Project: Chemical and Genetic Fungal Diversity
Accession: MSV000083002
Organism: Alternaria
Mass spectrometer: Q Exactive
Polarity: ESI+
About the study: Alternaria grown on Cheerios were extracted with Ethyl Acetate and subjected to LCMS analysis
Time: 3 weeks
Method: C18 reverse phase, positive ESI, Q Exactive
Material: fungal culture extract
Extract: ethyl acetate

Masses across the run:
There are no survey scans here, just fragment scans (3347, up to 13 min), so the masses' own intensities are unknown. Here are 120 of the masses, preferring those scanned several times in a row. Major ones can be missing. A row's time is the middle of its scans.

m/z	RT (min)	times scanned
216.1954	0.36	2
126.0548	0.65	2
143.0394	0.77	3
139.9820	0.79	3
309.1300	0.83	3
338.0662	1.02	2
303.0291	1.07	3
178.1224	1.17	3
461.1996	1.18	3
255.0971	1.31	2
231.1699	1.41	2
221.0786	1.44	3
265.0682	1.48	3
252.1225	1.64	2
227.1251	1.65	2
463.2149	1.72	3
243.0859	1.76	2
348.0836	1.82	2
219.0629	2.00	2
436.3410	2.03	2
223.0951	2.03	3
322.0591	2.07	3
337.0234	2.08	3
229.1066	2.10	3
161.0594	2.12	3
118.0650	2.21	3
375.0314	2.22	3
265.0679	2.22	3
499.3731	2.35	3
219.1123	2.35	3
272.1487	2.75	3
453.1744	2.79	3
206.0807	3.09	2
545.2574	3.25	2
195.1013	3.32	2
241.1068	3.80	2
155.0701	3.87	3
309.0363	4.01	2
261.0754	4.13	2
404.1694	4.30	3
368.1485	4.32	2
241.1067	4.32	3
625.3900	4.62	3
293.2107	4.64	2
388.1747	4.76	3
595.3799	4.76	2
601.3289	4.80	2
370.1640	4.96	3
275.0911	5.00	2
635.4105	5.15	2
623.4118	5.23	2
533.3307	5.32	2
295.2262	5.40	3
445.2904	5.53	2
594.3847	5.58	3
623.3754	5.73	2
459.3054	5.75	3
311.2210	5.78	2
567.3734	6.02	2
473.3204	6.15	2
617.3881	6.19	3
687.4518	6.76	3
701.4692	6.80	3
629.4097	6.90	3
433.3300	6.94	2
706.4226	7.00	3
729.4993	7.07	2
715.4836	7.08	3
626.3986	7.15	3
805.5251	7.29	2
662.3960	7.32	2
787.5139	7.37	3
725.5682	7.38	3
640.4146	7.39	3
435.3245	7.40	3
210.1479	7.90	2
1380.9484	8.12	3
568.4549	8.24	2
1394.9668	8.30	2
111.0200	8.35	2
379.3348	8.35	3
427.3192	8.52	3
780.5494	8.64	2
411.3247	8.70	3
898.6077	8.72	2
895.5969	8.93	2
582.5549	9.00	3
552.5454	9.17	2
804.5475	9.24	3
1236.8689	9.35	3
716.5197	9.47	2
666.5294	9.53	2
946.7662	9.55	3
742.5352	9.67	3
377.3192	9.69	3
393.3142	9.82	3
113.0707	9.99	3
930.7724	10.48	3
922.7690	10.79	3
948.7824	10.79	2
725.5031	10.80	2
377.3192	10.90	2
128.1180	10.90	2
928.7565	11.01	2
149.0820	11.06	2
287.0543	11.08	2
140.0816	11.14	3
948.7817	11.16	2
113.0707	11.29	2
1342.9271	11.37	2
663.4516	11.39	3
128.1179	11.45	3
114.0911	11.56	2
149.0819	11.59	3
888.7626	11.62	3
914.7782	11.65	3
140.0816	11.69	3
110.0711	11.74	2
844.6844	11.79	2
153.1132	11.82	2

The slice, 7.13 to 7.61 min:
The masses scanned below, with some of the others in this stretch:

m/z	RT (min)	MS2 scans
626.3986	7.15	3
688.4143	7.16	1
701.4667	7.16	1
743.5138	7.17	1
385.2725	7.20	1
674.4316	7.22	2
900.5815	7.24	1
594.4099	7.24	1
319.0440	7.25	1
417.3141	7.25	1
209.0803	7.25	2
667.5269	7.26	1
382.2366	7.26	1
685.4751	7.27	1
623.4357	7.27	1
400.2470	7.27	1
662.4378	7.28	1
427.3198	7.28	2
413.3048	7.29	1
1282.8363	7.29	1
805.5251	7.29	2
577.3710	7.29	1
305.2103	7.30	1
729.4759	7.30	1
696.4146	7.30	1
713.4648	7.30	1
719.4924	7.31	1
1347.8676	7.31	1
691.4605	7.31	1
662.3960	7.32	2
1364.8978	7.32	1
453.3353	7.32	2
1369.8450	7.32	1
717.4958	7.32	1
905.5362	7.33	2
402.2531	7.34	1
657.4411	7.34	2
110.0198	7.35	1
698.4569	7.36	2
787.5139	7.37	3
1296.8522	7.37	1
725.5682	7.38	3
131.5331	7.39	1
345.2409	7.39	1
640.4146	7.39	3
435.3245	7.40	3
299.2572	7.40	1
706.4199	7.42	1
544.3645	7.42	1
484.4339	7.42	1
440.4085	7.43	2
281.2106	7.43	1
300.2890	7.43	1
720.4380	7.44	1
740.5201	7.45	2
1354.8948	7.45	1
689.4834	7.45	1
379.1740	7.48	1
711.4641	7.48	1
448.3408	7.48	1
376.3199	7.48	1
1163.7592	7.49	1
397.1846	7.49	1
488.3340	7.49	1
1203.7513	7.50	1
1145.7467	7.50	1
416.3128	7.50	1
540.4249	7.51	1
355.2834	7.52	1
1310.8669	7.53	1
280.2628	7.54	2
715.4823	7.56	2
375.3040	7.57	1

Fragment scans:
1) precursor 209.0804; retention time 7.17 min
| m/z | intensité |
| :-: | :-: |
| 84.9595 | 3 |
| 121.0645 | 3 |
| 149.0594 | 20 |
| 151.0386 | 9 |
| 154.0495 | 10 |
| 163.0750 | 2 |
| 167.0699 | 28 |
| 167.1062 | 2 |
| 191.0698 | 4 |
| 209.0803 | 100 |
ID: Ion C11H13O4+, likely [M+H]+ of C11H12O4; structure open. (p = 0.93).
Peak assignments: 209.0803 C11H13O4+ precursor; 191.0698 C11H11O3+ (loss of H2O); 167.0699 C9H11O3+ (loss of C2H2O); 163.0750 C10H11O2+ (loss of CH2O2); 151.0386 C8H7O3+ (loss of C3H6O); 149.0594 C9H9O2+ (loss of C2H4O2); 121.0645 C8H9O+ (loss of C3H4O3)
Ranked candidates for C11H12O4 [M+H]+: Cc1cc(O)cc2c1C(=O)CC(C)(O)O2 (in silico), p=0.08; 1-(2,4-dihydroxy-6-methylphenyl)butane-1,3-dione, CC(=O)CC(=O)c1c(C)cc(O)cc1O, p=0.07; 2,5-dihydroxy-2,8-dimethyl-3H-chromen-4-one, Cc1ccc(O)c2c1OC(C)(O)CC2=O, p=0.03; 2,5-dihydroxy-2,6-dimethyl-3H-chromen-4-one, Cc1ccc2c(c1O)C(=O)CC(C)(O)O2, p=0.03; none of these, p=0.79

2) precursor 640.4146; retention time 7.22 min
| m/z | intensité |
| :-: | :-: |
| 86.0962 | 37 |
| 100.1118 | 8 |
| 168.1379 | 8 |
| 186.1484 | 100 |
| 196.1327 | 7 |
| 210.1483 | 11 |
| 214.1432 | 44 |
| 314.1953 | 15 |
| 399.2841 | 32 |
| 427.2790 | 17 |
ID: Composition C33H58N3O9+; not identified further. (p = 1.00).
Peak assignments: 427.2790 C22H39N2O6+; 399.2841 C21H39N2O5+; 314.1953 C16H28NO5+; 214.1432 C11H20NO3+; 210.1483 C12H20NO2+; 196.1327 C11H18NO2+; 186.1484 C10H20NO2+; 168.1379 C10H18NO+; 100.1118 C6H14N+; 86.0962 C5H12N+

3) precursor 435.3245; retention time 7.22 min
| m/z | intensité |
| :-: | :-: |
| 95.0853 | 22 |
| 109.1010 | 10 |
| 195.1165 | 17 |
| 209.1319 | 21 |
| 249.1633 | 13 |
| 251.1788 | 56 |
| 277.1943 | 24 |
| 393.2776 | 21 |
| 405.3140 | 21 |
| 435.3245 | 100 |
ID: Composition C30H43O2+; not identified further. (p = 0.98).
Peak assignments: 435.3245 C30H43O2+ precursor; 405.3140 C29H41O+ (loss of CH2O); 393.2776 C27H37O2+ (loss of C3H6); 277.1943 C21H25+ (loss of C9H18O2); 251.1788 C19H23+ (loss of C11H20O2); 249.1633 C19H21+ (loss of C11H22O2); 209.1319 C16H17+; 195.1165 C15H15+; 109.1010 C8H13+; 95.0853 C7H11+

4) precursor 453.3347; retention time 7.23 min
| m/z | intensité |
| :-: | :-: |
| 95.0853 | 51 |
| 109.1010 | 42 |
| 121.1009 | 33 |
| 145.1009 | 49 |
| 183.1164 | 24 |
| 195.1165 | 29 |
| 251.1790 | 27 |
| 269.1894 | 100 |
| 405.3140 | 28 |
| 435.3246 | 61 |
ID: Composition C30H45O3+; not identified further. (p = 0.99).
Peak assignments: 435.3246 C30H43O2+ (loss of H2O); 405.3140 C29H41O+ (loss of CH4O2); 269.1894 C19H25O+ (loss of C11H20O2); 251.1790 C19H23+; 195.1165 C15H15+; 183.1164 C14H15+; 145.1009 C11H13+; 121.1009 C9H13+; 109.1010 C8H13+; 95.0853 C7H11+

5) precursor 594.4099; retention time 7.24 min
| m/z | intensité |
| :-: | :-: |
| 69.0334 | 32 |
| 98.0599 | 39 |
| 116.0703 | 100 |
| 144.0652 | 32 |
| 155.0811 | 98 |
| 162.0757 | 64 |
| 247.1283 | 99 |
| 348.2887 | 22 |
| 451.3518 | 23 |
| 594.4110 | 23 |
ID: Ion C32H56N3O7+, likely [M+H]+ of C32H55N3O7; structure open. (p = 0.90).
Peak assignments: 594.4110 C32H56N3O7+ precursor; 451.3518 C26H47N2O4+ (loss of C6H9NO3); 348.2887 C22H38NO2+; 247.1283 C10H19N2O5+; 162.0757 C6H12NO4+; 155.0811 C7H11N2O2+; 144.0652 C6H10NO3+; 116.0703 C5H10NO2+; 98.0599 C5H8NO+; 69.0334 C4H5O+

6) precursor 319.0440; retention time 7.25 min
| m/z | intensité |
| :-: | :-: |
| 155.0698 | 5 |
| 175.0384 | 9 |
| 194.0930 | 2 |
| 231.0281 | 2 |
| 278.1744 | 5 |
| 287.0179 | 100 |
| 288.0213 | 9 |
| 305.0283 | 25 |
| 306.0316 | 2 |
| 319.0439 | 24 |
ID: Composition C15H11O8+; not identified further. (p = 1.00).
Peak assignments: 319.0439 C15H11O8+ precursor; 305.0283 C14H9O8+ (loss of CH2); 175.0384 C10H7O3+ (loss of C5H4O5)

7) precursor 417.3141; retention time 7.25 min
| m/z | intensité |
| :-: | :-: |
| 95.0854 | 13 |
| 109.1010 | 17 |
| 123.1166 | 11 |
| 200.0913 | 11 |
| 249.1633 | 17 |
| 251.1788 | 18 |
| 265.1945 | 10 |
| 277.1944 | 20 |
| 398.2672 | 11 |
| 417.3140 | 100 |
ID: Composition C30H41O+; not identified further. Another ion of the same compound would help confirm this. (p = 0.93).
Peak assignments: 417.3140 C30H41O+ precursor; 277.1944 C21H25+ (loss of C9H16O); 265.1945 C20H25+ (loss of C10H16O); 251.1788 C19H23+ (loss of C11H18O); 249.1633 C19H21+ (loss of C11H20O); 123.1166 C9H15+; 109.1010 C8H13+; 95.0854 C7H11+

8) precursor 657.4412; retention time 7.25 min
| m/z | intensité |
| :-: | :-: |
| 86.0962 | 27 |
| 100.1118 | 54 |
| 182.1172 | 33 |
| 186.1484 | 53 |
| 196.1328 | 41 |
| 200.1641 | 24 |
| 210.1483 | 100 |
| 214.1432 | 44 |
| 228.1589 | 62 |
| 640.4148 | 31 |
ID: Ion C33H61N4O9+, likely [M+NH4]+ of C33H57N3O9; structure open. (p = 0.98).
Peak assignments: 640.4148 C33H58N3O9+ (loss of NH3); 228.1589 C12H22NO3+; 214.1432 C11H20NO3+; 210.1483 C12H20NO2+; 200.1641 C11H22NO2+; 196.1328 C11H18NO2+; 186.1484 C10H20NO2+; 182.1172 C10H16NO2+; 100.1118 C6H14N+; 86.0962 C5H12N+
Ranked candidates for C33H57N3O9 [M+NH4]+: Enniatin B, CC(C)C1OC(=O)C(C(C)C)N(C)C(=O)C(C(C)C)OC(=O)C(C(C)C)N(C)C(=O)C(C(C)C)OC(=O)C(C(C)C)N(C)C1=O, p=0.13; CCC(C)C1C(=O)OC(C(C)C)C(=O)N(C)C(C(C)C)C(=O)OC(C(C)C)C(=O)N(C)C(CC)C(=O)OC(C(C)C)C(=O)N1C (in silico), p=0.04; CCC(C)C1C(=O)OC(C(C)C)C(=O)N(C)C(C(C)CC)C(=O)OC(C(C)C)C(=O)N(C)C(C)C(=O)OC(C(C)C)C(=O)N1C, p=0.04; none of these, p=0.79

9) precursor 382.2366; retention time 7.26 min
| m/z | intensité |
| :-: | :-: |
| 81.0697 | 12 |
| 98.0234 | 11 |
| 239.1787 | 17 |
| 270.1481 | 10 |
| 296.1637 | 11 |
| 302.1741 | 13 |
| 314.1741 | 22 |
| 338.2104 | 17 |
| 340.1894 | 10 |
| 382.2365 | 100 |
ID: Composition C24H32NO3+; not identified further. (p = 1.00).
Peak assignments: 382.2365 C24H32NO3+ precursor; 340.1894 C21H26NO3+ (loss of C3H6); 338.2104 C22H28NO2+ (loss of C2H4O); 314.1741 C19H24NO3+ (loss of C5H8); 302.1741 C18H24NO3+ (loss of C6H8); 296.1637 C19H22NO2+ (loss of C5H10O); 270.1481 C17H20NO2+ (loss of C7H12O); 239.1787 C18H23+ (loss of C6H9NO3); 98.0234 C4H4NO2+; 81.0697 C6H9+

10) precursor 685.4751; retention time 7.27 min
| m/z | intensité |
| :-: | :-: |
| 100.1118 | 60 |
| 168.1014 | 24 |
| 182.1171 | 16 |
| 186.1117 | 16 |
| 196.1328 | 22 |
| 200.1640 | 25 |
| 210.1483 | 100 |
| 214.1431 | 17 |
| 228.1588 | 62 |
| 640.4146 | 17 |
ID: The ion is best explained as C35H65N4O9+.
Peak assignments: 640.4146 C33H58N3O9+ (loss of C2H7N); 228.1588 C12H22NO3+; 214.1431 C11H20NO3+; 210.1483 C12H20NO2+; 200.1640 C11H22NO2+; 196.1328 C11H18NO2+; 186.1117 C9H16NO3+; 182.1171 C10H16NO2+; 168.1014 C9H14NO2+; 100.1118 C6H14N+

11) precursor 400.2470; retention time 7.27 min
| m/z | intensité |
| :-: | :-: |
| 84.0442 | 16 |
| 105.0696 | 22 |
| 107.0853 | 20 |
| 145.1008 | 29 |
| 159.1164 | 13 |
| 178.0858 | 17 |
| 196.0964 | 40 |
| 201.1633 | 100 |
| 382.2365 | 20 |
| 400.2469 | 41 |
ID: Formula C24H33NO4, ion [M+H]+. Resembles Altersetin (C1CC2C(C=CC(C=CC=CC)C2(C)C(O)=C2C(=O)C(C(C)O)N=C2O)CC1C) but not peak for peak; possibly an isomer. The spectrum does not separate it from CC=CC=CC1C=CC2CC(C)CCC2C1(C)C(=O)c1c(O)[nH]c(C(C)O)c1O.
Peak assignments: 400.2469 C24H34NO4+ precursor; 382.2365 C24H32NO3+ (loss of H2O); 201.1633 C15H21+ (loss of C9H13NO4); 196.0964 C10H14NO3+; 178.0858 C10H12NO2+; 159.1164 C12H15+; 145.1008 C11H13+; 107.0853 C8H11+; 105.0696 C8H9+; 84.0442 C4H6NO+

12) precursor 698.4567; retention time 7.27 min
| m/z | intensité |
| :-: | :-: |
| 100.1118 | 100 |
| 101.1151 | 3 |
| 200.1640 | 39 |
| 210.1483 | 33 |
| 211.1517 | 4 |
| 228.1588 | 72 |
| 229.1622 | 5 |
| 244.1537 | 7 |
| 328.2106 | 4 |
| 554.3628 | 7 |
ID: Ion C36H64N3O10+, likely [M+H]+ of C36H63N3O10; structure open. (p = 0.99). Class: Peptidomimetics.
Peak assignments: 554.3628 C25H52N3O10+ (loss of C11H12); 328.2106 C17H30NO5+; 244.1537 C12H22NO4+; 228.1588 C12H22NO3+; 210.1483 C12H20NO2+; 200.1640 C11H22NO2+; 100.1118 C6H14N+

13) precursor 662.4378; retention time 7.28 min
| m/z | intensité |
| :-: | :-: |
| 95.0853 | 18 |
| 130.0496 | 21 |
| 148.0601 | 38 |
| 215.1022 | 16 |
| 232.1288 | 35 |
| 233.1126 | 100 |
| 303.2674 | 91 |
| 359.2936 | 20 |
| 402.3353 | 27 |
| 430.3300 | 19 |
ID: Candidate ion formulas, none certain: C36H60N3O8+, score 0.32. Fragments with one fitting formula: 130.0496 C5H8NO3+, 95.0853 C7H11+.

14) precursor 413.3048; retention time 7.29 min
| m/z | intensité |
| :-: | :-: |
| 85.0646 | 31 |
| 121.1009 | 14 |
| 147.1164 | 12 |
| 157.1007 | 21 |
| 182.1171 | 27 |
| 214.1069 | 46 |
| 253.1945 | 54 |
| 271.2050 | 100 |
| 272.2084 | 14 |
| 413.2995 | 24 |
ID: Composition C27H41O3+; not identified further. (p = 0.99). Class: Steroids and steroid derivatives. Possibly formed in the source.
Peak assignments: 413.2995 C27H41O3+ precursor; 271.2050 C19H27O+ (loss of C8H14O2); 253.1945 C19H25+ (loss of C8H16O3); 157.1007 C12H13+; 147.1164 C11H15+; 121.1009 C9H13+; 85.0646 C5H9O+

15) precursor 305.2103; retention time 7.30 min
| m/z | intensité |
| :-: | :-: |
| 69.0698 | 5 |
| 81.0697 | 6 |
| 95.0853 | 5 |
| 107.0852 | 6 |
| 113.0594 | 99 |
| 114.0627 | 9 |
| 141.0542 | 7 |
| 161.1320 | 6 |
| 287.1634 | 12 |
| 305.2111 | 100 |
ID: Composition C19H29O3+; not identified further. (p = 1.00).
Peak assignments: 305.2111 C19H29O3+ precursor; 161.1320 C12H17+ (loss of C7H12O3); 141.0542 C7H9O3+ (loss of C12H20); 113.0594 C6H9O2+ (loss of C13H20O); 107.0852 C8H11+ (loss of C11H18O3); 95.0853 C7H11+; 81.0697 C6H9+; 69.0698 C5H9+

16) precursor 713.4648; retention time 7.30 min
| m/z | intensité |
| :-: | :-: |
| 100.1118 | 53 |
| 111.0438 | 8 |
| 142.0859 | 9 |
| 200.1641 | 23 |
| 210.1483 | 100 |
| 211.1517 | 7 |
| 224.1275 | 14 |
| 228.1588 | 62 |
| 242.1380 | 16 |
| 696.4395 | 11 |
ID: Ion formula probably C44H64NaO6+. The selected precursor is its M+2 isotope peak.

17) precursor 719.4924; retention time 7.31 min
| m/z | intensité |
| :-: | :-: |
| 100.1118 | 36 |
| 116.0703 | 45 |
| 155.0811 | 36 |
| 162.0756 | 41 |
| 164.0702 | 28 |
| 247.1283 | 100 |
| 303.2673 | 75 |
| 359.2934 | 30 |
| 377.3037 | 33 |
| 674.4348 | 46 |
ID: Losses from the precursor: C2H7N to 674.4348. Fragments with one fitting formula: 155.0811 C7H11N2O2+, 116.0703 C5H10NO2+, 100.1118 C6H14N+.

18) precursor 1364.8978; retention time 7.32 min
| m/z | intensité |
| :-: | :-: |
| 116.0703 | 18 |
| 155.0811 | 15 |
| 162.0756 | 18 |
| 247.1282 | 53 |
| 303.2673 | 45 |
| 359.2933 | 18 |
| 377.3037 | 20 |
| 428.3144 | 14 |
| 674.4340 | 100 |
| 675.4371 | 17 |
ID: Ion C74H122N7O16+, likely [2M+NH4]+ of C37H59N3O8; structure open. Another ion of the same compound would help confirm this. (p = 0.84).
Peak assignments: 428.3144 C27H42NO3+; 377.3037 C24H41O3+; 359.2933 C24H39O2+; 303.2673 C21H35O+; 247.1282 C10H19N2O5+; 162.0756 C6H12NO4+; 155.0811 C7H11N2O2+; 116.0703 C5H10NO2+

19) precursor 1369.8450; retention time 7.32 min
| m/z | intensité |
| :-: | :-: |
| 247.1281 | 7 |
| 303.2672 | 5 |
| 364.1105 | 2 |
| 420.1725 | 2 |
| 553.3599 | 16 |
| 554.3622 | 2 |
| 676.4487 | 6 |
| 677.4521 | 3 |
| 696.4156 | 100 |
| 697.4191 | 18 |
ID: Ion formula probably C74H118N6NaO16+. Another ion of the same compound would help confirm this. Much of the strong signal is not assigned to this ion.

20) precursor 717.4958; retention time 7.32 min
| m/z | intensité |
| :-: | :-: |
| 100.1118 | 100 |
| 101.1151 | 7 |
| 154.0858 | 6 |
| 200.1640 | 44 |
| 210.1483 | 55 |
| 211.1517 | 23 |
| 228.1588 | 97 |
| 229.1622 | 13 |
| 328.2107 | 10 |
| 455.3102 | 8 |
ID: Fragments with one fitting formula: 154.0858 C8H12NO2+, 100.1118 C6H14N+.

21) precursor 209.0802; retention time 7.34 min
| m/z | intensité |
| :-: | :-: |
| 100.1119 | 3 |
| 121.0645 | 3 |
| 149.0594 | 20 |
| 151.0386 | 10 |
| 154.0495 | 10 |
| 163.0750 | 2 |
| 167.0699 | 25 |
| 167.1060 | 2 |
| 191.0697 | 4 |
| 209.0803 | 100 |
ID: Composition C11H13O4+; not identified further. (p = 1.00).
Peak assignments: 209.0803 C11H13O4+ precursor; 191.0697 C11H11O3+ (loss of H2O); 167.0699 C9H11O3+ (loss of C2H2O); 163.0750 C10H11O2+ (loss of CH2O2); 151.0386 C8H7O3+ (loss of C3H6O); 149.0594 C9H9O2+ (loss of C2H4O2); 121.0645 C8H9O+ (loss of C3H4O3)

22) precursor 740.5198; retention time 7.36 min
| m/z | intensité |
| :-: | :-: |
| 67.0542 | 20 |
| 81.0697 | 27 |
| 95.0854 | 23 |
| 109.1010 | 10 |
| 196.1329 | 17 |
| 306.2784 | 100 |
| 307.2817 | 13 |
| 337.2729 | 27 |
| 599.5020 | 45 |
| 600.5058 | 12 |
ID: Lipid: PE 36:4 (C41H74NO8P, [M+H]+).
Peak assignments: 599.5020 C39H67O4+ (loss of C2H8NO4P); 337.2729 C21H37O3+; 306.2784 C20H36NO+; 196.1329 C11H18NO2+; 109.1010 C8H13+; 95.0854 C7H11+; 81.0697 C6H9+; 67.0542 C5H7+

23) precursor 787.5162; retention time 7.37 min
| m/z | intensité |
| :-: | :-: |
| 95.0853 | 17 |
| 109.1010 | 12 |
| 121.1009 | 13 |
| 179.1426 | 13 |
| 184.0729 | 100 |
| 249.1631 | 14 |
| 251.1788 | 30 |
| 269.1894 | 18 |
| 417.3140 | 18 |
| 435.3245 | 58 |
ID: Fragments with one fitting formula: 121.1009 C9H13+, 109.1010 C8H13+, 95.0853 C7H11+.

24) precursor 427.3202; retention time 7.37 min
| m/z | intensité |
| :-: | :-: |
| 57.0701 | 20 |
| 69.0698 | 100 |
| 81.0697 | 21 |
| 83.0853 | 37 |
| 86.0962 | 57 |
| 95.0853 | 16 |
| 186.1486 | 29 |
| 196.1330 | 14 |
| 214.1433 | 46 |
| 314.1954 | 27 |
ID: Fragments with one fitting formula: 95.0853 C7H11+, 86.0962 C5H12N+, 83.0853 C6H11+, 81.0697 C6H9+, 69.0698 C5H9+, 57.0701 C4H9+. Possible markers: 86.0962 (leucine or isoleucine immonium).

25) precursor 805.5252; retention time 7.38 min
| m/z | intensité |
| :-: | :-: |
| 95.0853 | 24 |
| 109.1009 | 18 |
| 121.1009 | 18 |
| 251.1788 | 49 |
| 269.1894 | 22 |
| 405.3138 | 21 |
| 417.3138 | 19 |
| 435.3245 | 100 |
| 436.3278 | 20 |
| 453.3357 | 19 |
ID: Fragments with one fitting formula: 121.1009 C9H13+, 109.1009 C8H13+, 95.0853 C7H11+.

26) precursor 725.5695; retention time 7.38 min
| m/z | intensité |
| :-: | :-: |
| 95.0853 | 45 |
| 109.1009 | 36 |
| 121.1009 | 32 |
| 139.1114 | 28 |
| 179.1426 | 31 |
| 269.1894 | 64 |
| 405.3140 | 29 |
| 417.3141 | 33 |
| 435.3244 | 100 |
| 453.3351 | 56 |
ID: Candidate ion formulas, none certain: C46H77O6+, score 0.74. If right, neutral C46H76O6, [M+H]+. Under C46H77O6+: fragments: 453.3351 C30H45O3+, 435.3244 C30H43O2+, 405.3140 C29H41O+, 269.1894 C19H25O+, 179.1426 C12H19O+, 139.1114 C9H15O+, 121.1009 C9H13+, 109.1009 C8H13+, 95.0853 C7H11+.

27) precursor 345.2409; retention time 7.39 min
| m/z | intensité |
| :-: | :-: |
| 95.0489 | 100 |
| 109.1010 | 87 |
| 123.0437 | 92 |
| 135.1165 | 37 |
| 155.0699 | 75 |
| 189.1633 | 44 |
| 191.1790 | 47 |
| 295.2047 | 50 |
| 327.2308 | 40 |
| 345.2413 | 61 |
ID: Composition C22H33O3+; not identified further. (p = 1.00).
Peak assignments: 345.2413 C22H33O3+ precursor; 327.2308 C22H31O2+ (loss of H2O); 295.2047 C21H27O+; 191.1790 C14H23+ (loss of C8H10O3); 189.1633 C14H21+ (loss of C8H12O3); 155.0699 C8H11O3+ (loss of C14H22); 135.1165 C10H15+; 123.0437 C7H7O2+; 109.1010 C8H13+; 95.0489 C6H7O+

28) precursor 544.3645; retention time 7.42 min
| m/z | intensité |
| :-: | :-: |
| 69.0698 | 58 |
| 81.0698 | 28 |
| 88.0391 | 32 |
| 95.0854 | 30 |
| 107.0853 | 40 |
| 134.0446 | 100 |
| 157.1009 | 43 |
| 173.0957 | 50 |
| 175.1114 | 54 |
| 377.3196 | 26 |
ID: Ion C32H50NO6+, likely [M+H]+ of C32H49NO6; structure open. (p = 0.91).
Peak assignments: 377.3196 C28H41+ (loss of C4H9NO6); 175.1114 C12H15O+; 173.0957 C12H13O+; 157.1009 C12H13+; 134.0446 C4H8NO4+; 107.0853 C8H11+; 95.0854 C7H11+; 88.0391 C3H6NO2+; 81.0698 C6H9+; 69.0698 C5H9+

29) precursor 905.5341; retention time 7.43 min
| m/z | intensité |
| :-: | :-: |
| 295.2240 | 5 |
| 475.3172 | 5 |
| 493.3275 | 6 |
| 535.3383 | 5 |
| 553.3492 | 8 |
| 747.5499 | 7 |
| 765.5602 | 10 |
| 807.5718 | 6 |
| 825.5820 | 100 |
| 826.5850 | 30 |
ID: Tentatively CC(=O)OC1C(O)C2=C(CCC3C2(C)CC(OC(=O)CCCCCCCCCCCCCCCO)C(OS(=O)(=O)O)C3(C)C)C2CCC(C(C)CCC3(C(C)(C)O)CO3)C21C or a related isomer (C48H82O12S, [M+Na]+). (p = 0.50).
Peak assignments: 825.5820 C48H82NaO9+ (loss of SO3); 807.5718 C48H80NaO8+ (loss of H2O4S); 765.5602 C46H78NaO7+ (loss of C2H4O5S); 747.5499 C46H76NaO6+ (loss of C2H6O6S); 553.3492 C32H50NaO6+; 535.3383 C32H48NaO5+; 493.3275 C30H46NaO4+; 475.3172 C30H44NaO3+; 295.2240 C16H32NaO3+
Ranked candidates for C48H82O12S [M+Na]+: CC(=O)OC1C(O)C2=C(CCC3C2(C)CC(OC(=O)CCCCCCCCCCCCCCCO)C(OS(=O)(=O)O)C3(C)C)C2CCC(C(C)CCC3(C(C)(C)O)CO3)C21C, p=0.36; CCCCCCCC(O)CCCCCCCC(=O)OC1CC2(C)C3=C(CCC2C(C)(C)C1OS(=O)(=O)O)C1CCC(C(C)CCC2(C(C)(C)O)CO2)C1(C)C(OC(C)=O)C3O, p=0.07; none of these, p=0.57

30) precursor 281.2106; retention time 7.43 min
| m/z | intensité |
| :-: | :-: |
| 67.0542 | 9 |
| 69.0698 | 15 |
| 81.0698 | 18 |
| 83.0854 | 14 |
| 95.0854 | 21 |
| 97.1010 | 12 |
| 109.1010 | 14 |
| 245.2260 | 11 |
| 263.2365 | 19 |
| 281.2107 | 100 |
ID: Composition C17H29O3+; not identified further. (p = 1.00).
Peak assignments: 281.2107 C17H29O3+ precursor; 109.1010 C8H13+ (loss of C9H16O3); 97.1010 C7H13+ (loss of C10H16O3); 95.0854 C7H11+ (loss of C10H18O3); 83.0854 C6H11+ (loss of C11H18O3); 81.0698 C6H9+; 69.0698 C5H9+; 67.0542 C5H7+

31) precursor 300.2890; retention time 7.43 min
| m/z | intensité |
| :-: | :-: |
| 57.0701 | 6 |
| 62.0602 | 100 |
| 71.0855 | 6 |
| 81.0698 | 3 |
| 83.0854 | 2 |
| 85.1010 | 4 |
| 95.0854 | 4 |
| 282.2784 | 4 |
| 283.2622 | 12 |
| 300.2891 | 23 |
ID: Palmitoylethanolamide, C18H37NO2, [M+H]+, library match (level 2). SMILES CCCCCCCCCCCCCCCC(=O)NCCO Branching and double-bond position are not determined by this spectrum.
Peak assignments: 300.2891 C18H38NO2+ precursor; 283.2622 C18H35O2+ (loss of NH3); 282.2784 C18H36NO+ (loss of H2O); 95.0854 C7H11+; 85.1010 C6H13+; 83.0854 C6H11+; 81.0698 C6H9+; 71.0855 C5H11+; 62.0602 C2H8NO+; 57.0701 C4H9+

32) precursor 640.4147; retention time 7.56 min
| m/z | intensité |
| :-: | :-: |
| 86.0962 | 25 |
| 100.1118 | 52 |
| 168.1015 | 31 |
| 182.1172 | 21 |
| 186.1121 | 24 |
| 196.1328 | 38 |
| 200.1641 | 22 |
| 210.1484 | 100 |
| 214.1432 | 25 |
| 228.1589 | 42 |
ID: This mass peaks at the same time as that of scan 8, and together they fit one molecule, C33H57N3O9, as [M+NH4]+ there and [M+H]+ here. So this ion is probably C33H58N3O9+.
Peak assignments: 228.1589 C12H22NO3+; 214.1432 C11H20NO3+; 210.1484 C12H20NO2+; 200.1641 C11H22NO2+; 196.1328 C11H18NO2+; 186.1121 C9H16NO3+; 182.1172 C10H16NO2+; 168.1015 C9H14NO2+; 100.1118 C6H14N+; 86.0962 C5H12N+

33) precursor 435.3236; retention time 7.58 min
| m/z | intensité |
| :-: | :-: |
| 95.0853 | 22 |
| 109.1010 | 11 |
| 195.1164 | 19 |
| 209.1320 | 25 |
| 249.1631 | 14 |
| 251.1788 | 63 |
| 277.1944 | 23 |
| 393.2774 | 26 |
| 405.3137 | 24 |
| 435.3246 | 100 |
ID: Composition C30H43O2+; not identified further. (p = 0.98).
Peak assignments: 435.3246 C30H43O2+ precursor; 405.3137 C29H41O+ (loss of CH2O); 393.2774 C27H37O2+ (loss of C3H6); 277.1944 C21H25+ (loss of C9H18O2); 251.1788 C19H23+ (loss of C11H20O2); 249.1631 C19H21+ (loss of C11H22O2); 209.1320 C16H17+; 195.1164 C15H15+; 109.1010 C8H13+; 95.0853 C7H11+

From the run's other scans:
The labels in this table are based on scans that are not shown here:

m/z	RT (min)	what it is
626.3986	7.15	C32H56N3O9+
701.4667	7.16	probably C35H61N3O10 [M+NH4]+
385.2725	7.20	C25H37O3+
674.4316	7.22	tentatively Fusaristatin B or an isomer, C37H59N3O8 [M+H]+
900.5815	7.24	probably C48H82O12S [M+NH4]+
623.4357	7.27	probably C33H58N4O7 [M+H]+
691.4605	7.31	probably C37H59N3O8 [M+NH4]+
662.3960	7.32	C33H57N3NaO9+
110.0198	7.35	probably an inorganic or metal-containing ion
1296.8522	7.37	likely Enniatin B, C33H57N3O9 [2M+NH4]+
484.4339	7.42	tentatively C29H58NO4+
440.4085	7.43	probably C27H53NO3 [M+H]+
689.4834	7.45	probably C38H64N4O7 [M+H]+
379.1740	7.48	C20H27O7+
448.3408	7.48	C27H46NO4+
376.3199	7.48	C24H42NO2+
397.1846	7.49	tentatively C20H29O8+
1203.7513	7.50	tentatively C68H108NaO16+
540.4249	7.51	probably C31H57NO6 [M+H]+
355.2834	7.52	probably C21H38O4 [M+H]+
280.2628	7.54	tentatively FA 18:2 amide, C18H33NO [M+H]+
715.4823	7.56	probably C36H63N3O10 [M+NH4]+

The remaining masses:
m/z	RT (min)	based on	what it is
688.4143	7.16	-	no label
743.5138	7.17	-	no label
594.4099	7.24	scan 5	probably C32H55N3O7 [M+H]+
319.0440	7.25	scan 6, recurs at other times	C15H11O8+ (perhaps background, or a peak's tail)
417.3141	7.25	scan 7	probably C30H41O+
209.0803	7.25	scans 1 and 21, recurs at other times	probably C11H12O4 [M+H]+ (perhaps background, or a peak's tail)
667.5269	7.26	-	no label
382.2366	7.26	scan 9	C24H32NO3+
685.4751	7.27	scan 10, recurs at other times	C35H65N4O9+ (perhaps background, or a peak's tail)
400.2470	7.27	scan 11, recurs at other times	tentatively Altersetin or an isomer, C24H33NO4 [M+H]+ (perhaps background, or a peak's tail)
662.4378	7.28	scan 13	no label
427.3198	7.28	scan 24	no label
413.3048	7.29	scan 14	C27H41O3+
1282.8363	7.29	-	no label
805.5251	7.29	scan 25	no label
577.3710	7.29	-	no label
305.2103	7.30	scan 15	C19H29O3+
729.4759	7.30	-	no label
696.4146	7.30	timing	probably [M+Na]+ of the molecule that gives 674.4316 (tentatively Fusaristatin B or an isomer)
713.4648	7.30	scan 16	perhaps an isotope peak of C44H64NaO6+
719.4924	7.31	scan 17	no label
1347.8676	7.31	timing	probably [2M+H]+ of the molecule that gives 1364.8978 (C37H59N3O8)
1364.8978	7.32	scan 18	probably C37H59N3O8 [2M+NH4]+
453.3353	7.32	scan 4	C30H45O3+
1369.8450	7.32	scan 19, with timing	probably [2M+Na]+ of the molecule that gives 691.4605 (C37H59N3O8)
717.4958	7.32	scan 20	no label
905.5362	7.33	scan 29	tentatively CC(=O)OC1C(O)C2=C(CCC3C2(C)CC(OC(=O)CCCCCCCCCCCCCCCO)C(OS(=O)(=O)O)C3(C)C)C2CCC(C(C)CCC3(C(C)(C)O)CO3)C21C or an isomer, C48H82O12S [M+Na]+
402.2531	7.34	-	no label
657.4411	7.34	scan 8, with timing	probably [M+NH4]+ of the molecule that gives 1296.8522 (likely Enniatin B)
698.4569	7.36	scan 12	probably C36H63N3O10 [M+H]+
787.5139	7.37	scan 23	no label
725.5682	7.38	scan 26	no label
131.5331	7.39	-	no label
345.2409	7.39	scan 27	C22H33O3+
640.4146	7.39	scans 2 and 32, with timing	probably [M+H]+ of the molecule that gives 1296.8522 (likely Enniatin B)
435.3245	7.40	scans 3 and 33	C30H43O2+
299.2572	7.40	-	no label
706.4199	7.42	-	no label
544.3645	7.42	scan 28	probably C32H49NO6 [M+H]+
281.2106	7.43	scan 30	C17H29O3+
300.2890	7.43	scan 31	putatively Palmitoylethanolamide or an isomer, C18H37NO2 [M+H]+
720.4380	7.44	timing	probably [M+Na]+ of the molecule that gives 698.4569 (C36H63N3O10)
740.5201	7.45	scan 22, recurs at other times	PE 36:4, C41H74NO8P [M+H]+ (perhaps background, or a peak's tail)
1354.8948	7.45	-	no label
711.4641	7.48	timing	probably [M+Na]+ of the molecule that gives 689.4834 (C38H64N4O7)
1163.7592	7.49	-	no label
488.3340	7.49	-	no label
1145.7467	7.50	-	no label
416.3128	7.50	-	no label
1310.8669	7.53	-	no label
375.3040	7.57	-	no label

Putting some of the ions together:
- At 7.22 min, 2 masses probably come from one molecule, tentatively Fusaristatin B or an isomer (C37H59N3O8): 674.4316 [M+H]+ and 696.4146 [M+Na]+.
- At 7.31 min, 2 masses probably come from one molecule, C37H59N3O8: 691.4605 [M+NH4]+ and 1369.8450 [2M+Na]+.
- At 7.32 min, 2 masses probably come from one molecule, C37H59N3O8: 1364.8978 [2M+NH4]+ and 1347.8676 [2M+H]+.
- At 7.36 min, 2 masses probably come from one molecule, C36H63N3O10: 698.4569 [M+H]+ and 720.4380 [M+Na]+.
- At 7.37 min, 3 masses probably come from one molecule, likely Enniatin B (C33H57N3O9): 1296.8522 [2M+NH4]+, 640.4146 [M+H]+ and 657.4411 [M+NH4]+.
- At 7.45 min, 2 masses probably come from one molecule, C38H64N4O7: 689.4834 [M+H]+ and 711.4641 [M+Na]+.